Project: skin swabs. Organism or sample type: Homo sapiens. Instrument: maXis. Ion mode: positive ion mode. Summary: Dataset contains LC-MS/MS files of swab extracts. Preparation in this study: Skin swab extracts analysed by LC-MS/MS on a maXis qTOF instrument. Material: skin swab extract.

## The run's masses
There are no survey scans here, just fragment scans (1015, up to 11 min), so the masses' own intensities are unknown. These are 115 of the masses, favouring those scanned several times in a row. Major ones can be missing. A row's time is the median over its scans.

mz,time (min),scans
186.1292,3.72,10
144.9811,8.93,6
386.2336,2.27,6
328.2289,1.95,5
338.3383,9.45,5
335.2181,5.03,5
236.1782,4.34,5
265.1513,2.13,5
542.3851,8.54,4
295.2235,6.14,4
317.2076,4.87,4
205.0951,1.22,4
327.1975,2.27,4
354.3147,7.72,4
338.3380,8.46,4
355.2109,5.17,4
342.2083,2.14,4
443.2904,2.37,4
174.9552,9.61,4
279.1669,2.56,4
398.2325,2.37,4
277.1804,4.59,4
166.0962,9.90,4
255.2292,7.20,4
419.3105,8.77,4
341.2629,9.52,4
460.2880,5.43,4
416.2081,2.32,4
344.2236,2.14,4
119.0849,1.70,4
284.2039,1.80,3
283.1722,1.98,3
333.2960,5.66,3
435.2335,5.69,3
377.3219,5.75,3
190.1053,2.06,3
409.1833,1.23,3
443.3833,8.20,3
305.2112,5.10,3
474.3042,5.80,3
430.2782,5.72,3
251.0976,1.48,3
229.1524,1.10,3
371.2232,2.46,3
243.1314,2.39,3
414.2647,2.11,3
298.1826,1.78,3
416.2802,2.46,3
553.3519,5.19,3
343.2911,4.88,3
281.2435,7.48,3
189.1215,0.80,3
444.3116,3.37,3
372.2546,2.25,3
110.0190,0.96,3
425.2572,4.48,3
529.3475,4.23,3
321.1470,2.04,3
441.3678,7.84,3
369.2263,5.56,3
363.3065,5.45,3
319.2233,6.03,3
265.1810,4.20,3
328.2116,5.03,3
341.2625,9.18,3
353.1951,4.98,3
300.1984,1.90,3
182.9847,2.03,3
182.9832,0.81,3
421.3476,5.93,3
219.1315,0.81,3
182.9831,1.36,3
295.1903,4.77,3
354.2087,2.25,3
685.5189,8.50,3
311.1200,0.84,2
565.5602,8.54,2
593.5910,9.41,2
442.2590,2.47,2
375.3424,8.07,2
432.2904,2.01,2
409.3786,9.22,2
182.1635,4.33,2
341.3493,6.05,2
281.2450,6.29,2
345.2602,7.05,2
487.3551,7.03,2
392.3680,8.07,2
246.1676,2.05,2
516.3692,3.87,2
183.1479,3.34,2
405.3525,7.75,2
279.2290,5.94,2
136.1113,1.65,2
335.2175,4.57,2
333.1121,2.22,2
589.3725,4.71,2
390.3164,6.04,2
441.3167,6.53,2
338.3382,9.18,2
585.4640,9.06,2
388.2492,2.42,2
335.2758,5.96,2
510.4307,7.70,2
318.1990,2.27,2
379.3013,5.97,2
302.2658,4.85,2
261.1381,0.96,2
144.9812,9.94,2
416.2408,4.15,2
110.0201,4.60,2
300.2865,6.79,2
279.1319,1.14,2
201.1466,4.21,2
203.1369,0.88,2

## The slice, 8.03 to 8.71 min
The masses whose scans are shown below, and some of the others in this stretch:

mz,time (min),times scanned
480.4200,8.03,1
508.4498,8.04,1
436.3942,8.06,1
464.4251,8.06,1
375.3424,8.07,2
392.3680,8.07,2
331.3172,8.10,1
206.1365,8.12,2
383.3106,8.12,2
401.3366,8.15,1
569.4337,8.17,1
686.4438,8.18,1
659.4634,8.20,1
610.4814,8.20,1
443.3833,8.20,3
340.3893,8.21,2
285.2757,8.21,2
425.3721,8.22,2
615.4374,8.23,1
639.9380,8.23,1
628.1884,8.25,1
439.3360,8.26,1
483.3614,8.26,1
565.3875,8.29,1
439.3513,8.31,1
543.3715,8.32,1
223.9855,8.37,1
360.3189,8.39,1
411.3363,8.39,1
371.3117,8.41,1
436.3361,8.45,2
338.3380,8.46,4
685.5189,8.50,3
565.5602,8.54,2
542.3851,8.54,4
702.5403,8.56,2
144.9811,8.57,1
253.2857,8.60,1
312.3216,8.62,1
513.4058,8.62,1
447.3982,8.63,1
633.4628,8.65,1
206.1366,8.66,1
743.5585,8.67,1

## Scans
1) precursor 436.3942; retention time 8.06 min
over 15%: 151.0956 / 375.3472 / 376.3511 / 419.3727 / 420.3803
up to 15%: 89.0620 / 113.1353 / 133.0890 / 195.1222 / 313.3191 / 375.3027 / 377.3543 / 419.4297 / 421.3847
Tentative composition C24H54NO5+. A better scan would help confirm this. (p = 0.69).
Possible structures for C24H50O5 [M+NH4]+ (probability):
  2-[2-[2-(2-hexadecoxyethoxy)ethoxy]ethoxy]ethanol, CCCCCCCCCCCCCCCCOCCOCCOCCOCCO 0.34
  something else 0.66
Peak assignments:
  151.0956: C6H15O4+
  195.1222: C8H19O5+
  375.3472: C22H47O4+
  419.3727: C24H51O5+

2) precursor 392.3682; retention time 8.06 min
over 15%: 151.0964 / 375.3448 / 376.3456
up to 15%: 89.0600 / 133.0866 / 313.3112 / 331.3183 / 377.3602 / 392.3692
C22H50NO4+; most likely C22H46O4 as [M+NH4]+. No structure assigned. (p = 0.89).
Possible structures for C22H46O4 [M+NH4]+ (probability):
  2-[2-(2-hexadecoxyethoxy)ethoxy]ethanol, CCCCCCCCCCCCCCCCOCCOCCOCCO 0.46
  something else 0.54
Peak assignments:
  151.0964: C6H15O4+
  375.3448: C22H47O4+
  392.3692: C22H50NO4+ precursor

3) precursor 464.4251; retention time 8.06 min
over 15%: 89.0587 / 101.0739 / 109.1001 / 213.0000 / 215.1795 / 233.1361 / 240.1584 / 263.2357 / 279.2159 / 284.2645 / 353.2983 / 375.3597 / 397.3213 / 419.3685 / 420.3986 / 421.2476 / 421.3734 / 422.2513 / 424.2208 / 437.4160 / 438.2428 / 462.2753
Mass differences fit HCN to 437.4160, C2H7N to 419.3685. Small ions: 89.0587 C4H9O2+. Commonly read as 89.0587 (polyethylene glycol unit), though other structures fit.

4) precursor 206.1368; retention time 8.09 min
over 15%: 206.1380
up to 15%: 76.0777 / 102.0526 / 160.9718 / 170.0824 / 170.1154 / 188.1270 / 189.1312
Composition C9H20NO4+; not identified further. A better scan would help confirm this.

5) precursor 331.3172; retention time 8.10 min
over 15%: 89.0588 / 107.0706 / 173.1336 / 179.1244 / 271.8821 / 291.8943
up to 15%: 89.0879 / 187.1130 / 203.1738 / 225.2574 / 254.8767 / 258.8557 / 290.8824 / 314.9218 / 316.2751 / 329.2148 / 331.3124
Small ions: 89.0588 C4H9O2+. Commonly read as 89.0588 (polyethylene glycol unit), though other structures fit. Ranked ion formulas (unconfirmed): C20H43O3+, score 0.11.

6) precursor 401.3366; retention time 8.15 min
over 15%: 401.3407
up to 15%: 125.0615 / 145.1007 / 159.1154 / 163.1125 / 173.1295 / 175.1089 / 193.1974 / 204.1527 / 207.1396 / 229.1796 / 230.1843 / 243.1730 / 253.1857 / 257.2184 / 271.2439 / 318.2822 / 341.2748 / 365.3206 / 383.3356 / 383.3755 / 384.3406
Tentative composition C27H45O2+. A better scan would help confirm this.

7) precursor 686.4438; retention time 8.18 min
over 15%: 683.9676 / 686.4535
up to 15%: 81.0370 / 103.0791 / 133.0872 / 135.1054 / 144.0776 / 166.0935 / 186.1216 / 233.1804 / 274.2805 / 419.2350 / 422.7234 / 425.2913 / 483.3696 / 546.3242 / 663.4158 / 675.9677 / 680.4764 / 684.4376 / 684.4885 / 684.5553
Mass differences fit C8H13NO5 to 483.3696.

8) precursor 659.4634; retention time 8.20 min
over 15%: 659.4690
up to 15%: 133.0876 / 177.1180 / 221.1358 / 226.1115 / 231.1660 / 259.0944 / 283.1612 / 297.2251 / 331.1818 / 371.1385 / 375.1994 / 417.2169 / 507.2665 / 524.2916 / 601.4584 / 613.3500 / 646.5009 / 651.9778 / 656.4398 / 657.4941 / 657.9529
Tentative composition C34H68NaO10+. Another ion of the same compound would help confirm this.

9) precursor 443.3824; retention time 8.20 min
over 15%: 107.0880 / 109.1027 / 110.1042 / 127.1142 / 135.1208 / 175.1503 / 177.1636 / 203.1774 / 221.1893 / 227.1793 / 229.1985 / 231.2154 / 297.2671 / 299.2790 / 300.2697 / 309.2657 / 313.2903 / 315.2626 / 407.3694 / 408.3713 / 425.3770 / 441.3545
Composition C30H51O2+; not identified further. A better scan would help confirm this. Much of the strong signal is not assigned to this ion.

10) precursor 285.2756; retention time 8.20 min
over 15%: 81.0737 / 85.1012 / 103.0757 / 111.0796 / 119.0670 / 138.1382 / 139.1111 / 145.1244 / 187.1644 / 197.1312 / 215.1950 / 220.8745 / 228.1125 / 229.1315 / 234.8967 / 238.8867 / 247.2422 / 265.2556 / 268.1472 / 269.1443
Tentative composition C18H37O2+. A better scan would help confirm this.

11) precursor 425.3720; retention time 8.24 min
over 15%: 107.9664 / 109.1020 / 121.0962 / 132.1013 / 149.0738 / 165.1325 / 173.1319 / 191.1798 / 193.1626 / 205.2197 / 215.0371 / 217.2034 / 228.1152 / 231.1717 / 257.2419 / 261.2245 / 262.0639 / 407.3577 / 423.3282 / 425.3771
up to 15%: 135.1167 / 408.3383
Tentative composition C30H49O+. A better scan would help confirm this. Much of the strong signal is not assigned to this ion.

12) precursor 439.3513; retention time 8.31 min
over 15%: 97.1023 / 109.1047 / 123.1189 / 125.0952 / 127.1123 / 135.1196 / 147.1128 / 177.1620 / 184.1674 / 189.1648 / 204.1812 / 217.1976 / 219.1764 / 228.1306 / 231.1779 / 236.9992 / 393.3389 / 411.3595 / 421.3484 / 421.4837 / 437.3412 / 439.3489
Mass differences fit CO to 411.3595. Small ions: 97.1023 C7H13+.

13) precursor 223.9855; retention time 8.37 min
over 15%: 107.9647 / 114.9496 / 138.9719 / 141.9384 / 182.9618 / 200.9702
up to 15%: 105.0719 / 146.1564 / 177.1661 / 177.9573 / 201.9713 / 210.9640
Likely inorganic or metal-containing ion. (p = 0.80)

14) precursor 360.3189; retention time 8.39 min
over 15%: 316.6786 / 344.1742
Tentative composition C22H43NNaO+. Another ion of the same compound would help confirm this.

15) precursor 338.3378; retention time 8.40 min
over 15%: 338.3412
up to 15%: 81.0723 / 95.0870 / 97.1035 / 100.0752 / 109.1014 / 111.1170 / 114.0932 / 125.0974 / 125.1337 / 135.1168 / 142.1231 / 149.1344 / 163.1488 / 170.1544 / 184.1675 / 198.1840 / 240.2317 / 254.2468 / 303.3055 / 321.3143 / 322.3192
Tentative composition C22H44NO+. (p = 0.56).
Peak assignments:
  95.0870: C7H11+
  100.0752: C5H10NO+
  109.1014: C8H13+
  111.1170: C8H15+
  125.0974: C8H13O+
  125.1337: C9H17+
  135.1168: C10H15+
  142.1231: C8H16NO+
  163.1488: C12H19+
  170.1544: C10H20NO+
  184.1675: C11H22NO+
  198.1840: C12H24NO+
  240.2317: C15H30NO+
  254.2468: C16H32NO+
  303.3055: C22H39+
  321.3143: C22H41O+
  338.3412: C22H44NO+ precursor

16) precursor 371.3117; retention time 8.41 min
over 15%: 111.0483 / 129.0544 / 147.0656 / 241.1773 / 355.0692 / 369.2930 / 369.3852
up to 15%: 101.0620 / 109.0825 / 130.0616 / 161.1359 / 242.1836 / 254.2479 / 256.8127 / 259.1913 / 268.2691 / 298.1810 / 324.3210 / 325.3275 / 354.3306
Tentative composition C22H43O4+. A better scan would help confirm this. (p = 0.85).
Peak assignments:
  129.0544: C6H9O3+
  147.0656: C6H11O4+
  241.1773: C14H25O3+
  259.1913: C14H27O4+

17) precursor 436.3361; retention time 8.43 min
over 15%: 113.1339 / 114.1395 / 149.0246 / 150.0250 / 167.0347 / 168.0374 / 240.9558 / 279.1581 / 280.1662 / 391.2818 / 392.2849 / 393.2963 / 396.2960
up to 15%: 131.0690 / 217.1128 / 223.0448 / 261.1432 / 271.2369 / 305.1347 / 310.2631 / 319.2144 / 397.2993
Mass differences fit C2H7N to 391.2818. Small ions: 113.1339 C8H17+.

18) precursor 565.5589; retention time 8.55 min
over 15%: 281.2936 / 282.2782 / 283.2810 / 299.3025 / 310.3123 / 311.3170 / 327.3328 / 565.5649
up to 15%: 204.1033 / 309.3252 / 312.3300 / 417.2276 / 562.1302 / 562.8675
Likely N-[2-(hexadecanoylamino)ethyl]octadecanamide, CCCCCCCCCCCCCCCCCC(=O)NCCNC(=O)CCCCCCCCCCCCCCC or a close isomer (C36H72N2O2, [M+H]+). (p = 0.72).
Peak assignments:
  281.2936: C18H37N2+
  282.2782: C18H36NO+
  299.3025: C18H39N2O+
  309.3252: C20H41N2+
  310.3123: C20H40NO+
  327.3328: C20H43N2O+
  565.5649: C36H73N2O2+ precursor

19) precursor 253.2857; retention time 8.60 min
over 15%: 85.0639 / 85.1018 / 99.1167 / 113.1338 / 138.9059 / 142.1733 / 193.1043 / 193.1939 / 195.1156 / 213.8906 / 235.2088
Tentative composition C18H37+. A better scan would help confirm this. (p = 0.73).
Peak assignments:
  85.1018: C6H13+
  99.1167: C7H15+
  113.1338: C8H17+

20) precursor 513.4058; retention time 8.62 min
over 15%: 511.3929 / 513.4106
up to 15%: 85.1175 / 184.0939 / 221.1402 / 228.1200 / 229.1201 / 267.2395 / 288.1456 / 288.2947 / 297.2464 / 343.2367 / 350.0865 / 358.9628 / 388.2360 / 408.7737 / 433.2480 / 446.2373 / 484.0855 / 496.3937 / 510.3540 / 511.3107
Tentative composition C28H58NaO6+. Another ion of the same compound would help confirm this.

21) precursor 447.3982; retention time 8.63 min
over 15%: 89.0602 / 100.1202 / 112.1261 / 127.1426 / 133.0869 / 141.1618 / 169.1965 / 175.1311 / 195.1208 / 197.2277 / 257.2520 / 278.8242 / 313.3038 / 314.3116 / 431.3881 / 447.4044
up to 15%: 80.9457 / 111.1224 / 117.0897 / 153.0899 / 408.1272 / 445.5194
Tentative composition C26H55O5+. A better scan would help confirm this.

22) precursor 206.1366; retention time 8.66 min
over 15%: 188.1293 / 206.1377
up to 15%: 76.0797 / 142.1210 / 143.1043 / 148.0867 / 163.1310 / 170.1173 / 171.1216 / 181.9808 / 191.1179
[M+H]+ of C9H19NO4; best candidate, uncertain: Dexpanthenol, CC(C)(CO)C(O)C(=O)NCCCO. A better scan would help confirm this. (p = 0.64).
Possible structures for C9H19NO4 [M+H]+ (probability):
  Dexpanthenol, CC(C)(CO)C(O)C(=O)NCCCO 0.64
  CC(O)CNC(=O)C(O)C(C)(C)CO (in silico) 0.03
  something else 0.33
Peak assignments:
  142.1210: C8H16NO+
  163.1310: C8H19O3+
  170.1173: C9H16NO2+
  188.1293: C9H18NO3+
  206.1377: C9H20NO4+ precursor

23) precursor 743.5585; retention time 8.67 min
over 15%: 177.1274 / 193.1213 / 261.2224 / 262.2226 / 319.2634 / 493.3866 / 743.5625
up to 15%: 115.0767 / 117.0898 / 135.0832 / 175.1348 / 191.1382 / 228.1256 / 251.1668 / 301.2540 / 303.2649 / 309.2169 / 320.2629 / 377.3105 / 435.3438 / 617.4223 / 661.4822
Tentative composition C42H80O8P+. Another ion of the same compound would help confirm this. (p = 0.50).
Peak assignments:
  115.0767: C6H11O2+
  117.0898: C6H13O2+
  177.1274: C12H17O+
  193.1213: C12H17O2+
  251.1668: C15H23O3+
  261.2224: C18H29O+
  301.2540: C21H33O+
  303.2649: C21H35O+
  309.2169: C15H34O4P+
  319.2634: C21H35O2+
  435.3438: C27H47O4+
  493.3866: C30H53O5+
  617.4223: C33H62O8P+
  661.4822: C36H70O8P+
  743.5625: C42H80O8P+ precursor

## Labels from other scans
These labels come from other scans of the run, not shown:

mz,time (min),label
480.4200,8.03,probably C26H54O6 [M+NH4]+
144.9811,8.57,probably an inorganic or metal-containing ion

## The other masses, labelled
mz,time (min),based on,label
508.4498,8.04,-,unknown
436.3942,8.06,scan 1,tentatively C24H54NO5+
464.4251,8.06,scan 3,unknown
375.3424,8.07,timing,probably [M+H]+ of the molecule that gives 392.3680 (C22H46O4)
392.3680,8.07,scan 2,probably C22H46O4 [M+NH4]+
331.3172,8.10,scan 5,unknown
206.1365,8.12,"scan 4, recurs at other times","probably C9H20NO4+ (perhaps background, or a peak's tail)"
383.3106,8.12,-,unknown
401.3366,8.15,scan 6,tentatively C27H45O2+
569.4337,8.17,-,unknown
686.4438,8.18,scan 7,unknown
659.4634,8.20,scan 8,tentatively C34H68NaO10+
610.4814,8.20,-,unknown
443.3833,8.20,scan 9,probably C30H51O2+ (the spectrum may be mixed)
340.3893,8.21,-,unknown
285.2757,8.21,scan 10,tentatively C18H37O2+
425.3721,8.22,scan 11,tentatively C30H49O+ (the spectrum may be mixed)
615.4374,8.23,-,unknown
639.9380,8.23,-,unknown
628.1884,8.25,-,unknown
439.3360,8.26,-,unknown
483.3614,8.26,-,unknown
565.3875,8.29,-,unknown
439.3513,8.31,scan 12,unknown
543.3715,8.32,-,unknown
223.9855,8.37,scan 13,probably an inorganic or metal-containing ion
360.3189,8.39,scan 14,tentatively C22H43NNaO+
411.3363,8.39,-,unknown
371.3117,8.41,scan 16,tentatively C22H43O4+
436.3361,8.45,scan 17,unknown
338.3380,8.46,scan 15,tentatively C22H44NO+
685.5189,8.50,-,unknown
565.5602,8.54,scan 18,"likely N-[2-(hexadecanoylamino)ethyl]octadecanamide or an isomer, C36H72N2O2 [M+H]+, usually a lab contaminant"
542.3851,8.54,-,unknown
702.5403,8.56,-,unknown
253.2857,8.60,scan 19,tentatively C18H37+
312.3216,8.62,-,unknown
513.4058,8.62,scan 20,tentatively C28H58NaO6+
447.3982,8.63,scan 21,tentatively C26H55O5+
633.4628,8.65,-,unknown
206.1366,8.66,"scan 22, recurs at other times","tentatively Dexpanthenol, C9H19NO4 [M+H]+ (perhaps background, or a peak's tail)"
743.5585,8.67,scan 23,tentatively C42H80O8P+

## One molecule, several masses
- At 8.07 min, 2 masses probably come from one molecule, C22H46O4: 392.3680 [M+NH4]+ and 375.3424 [M+H]+.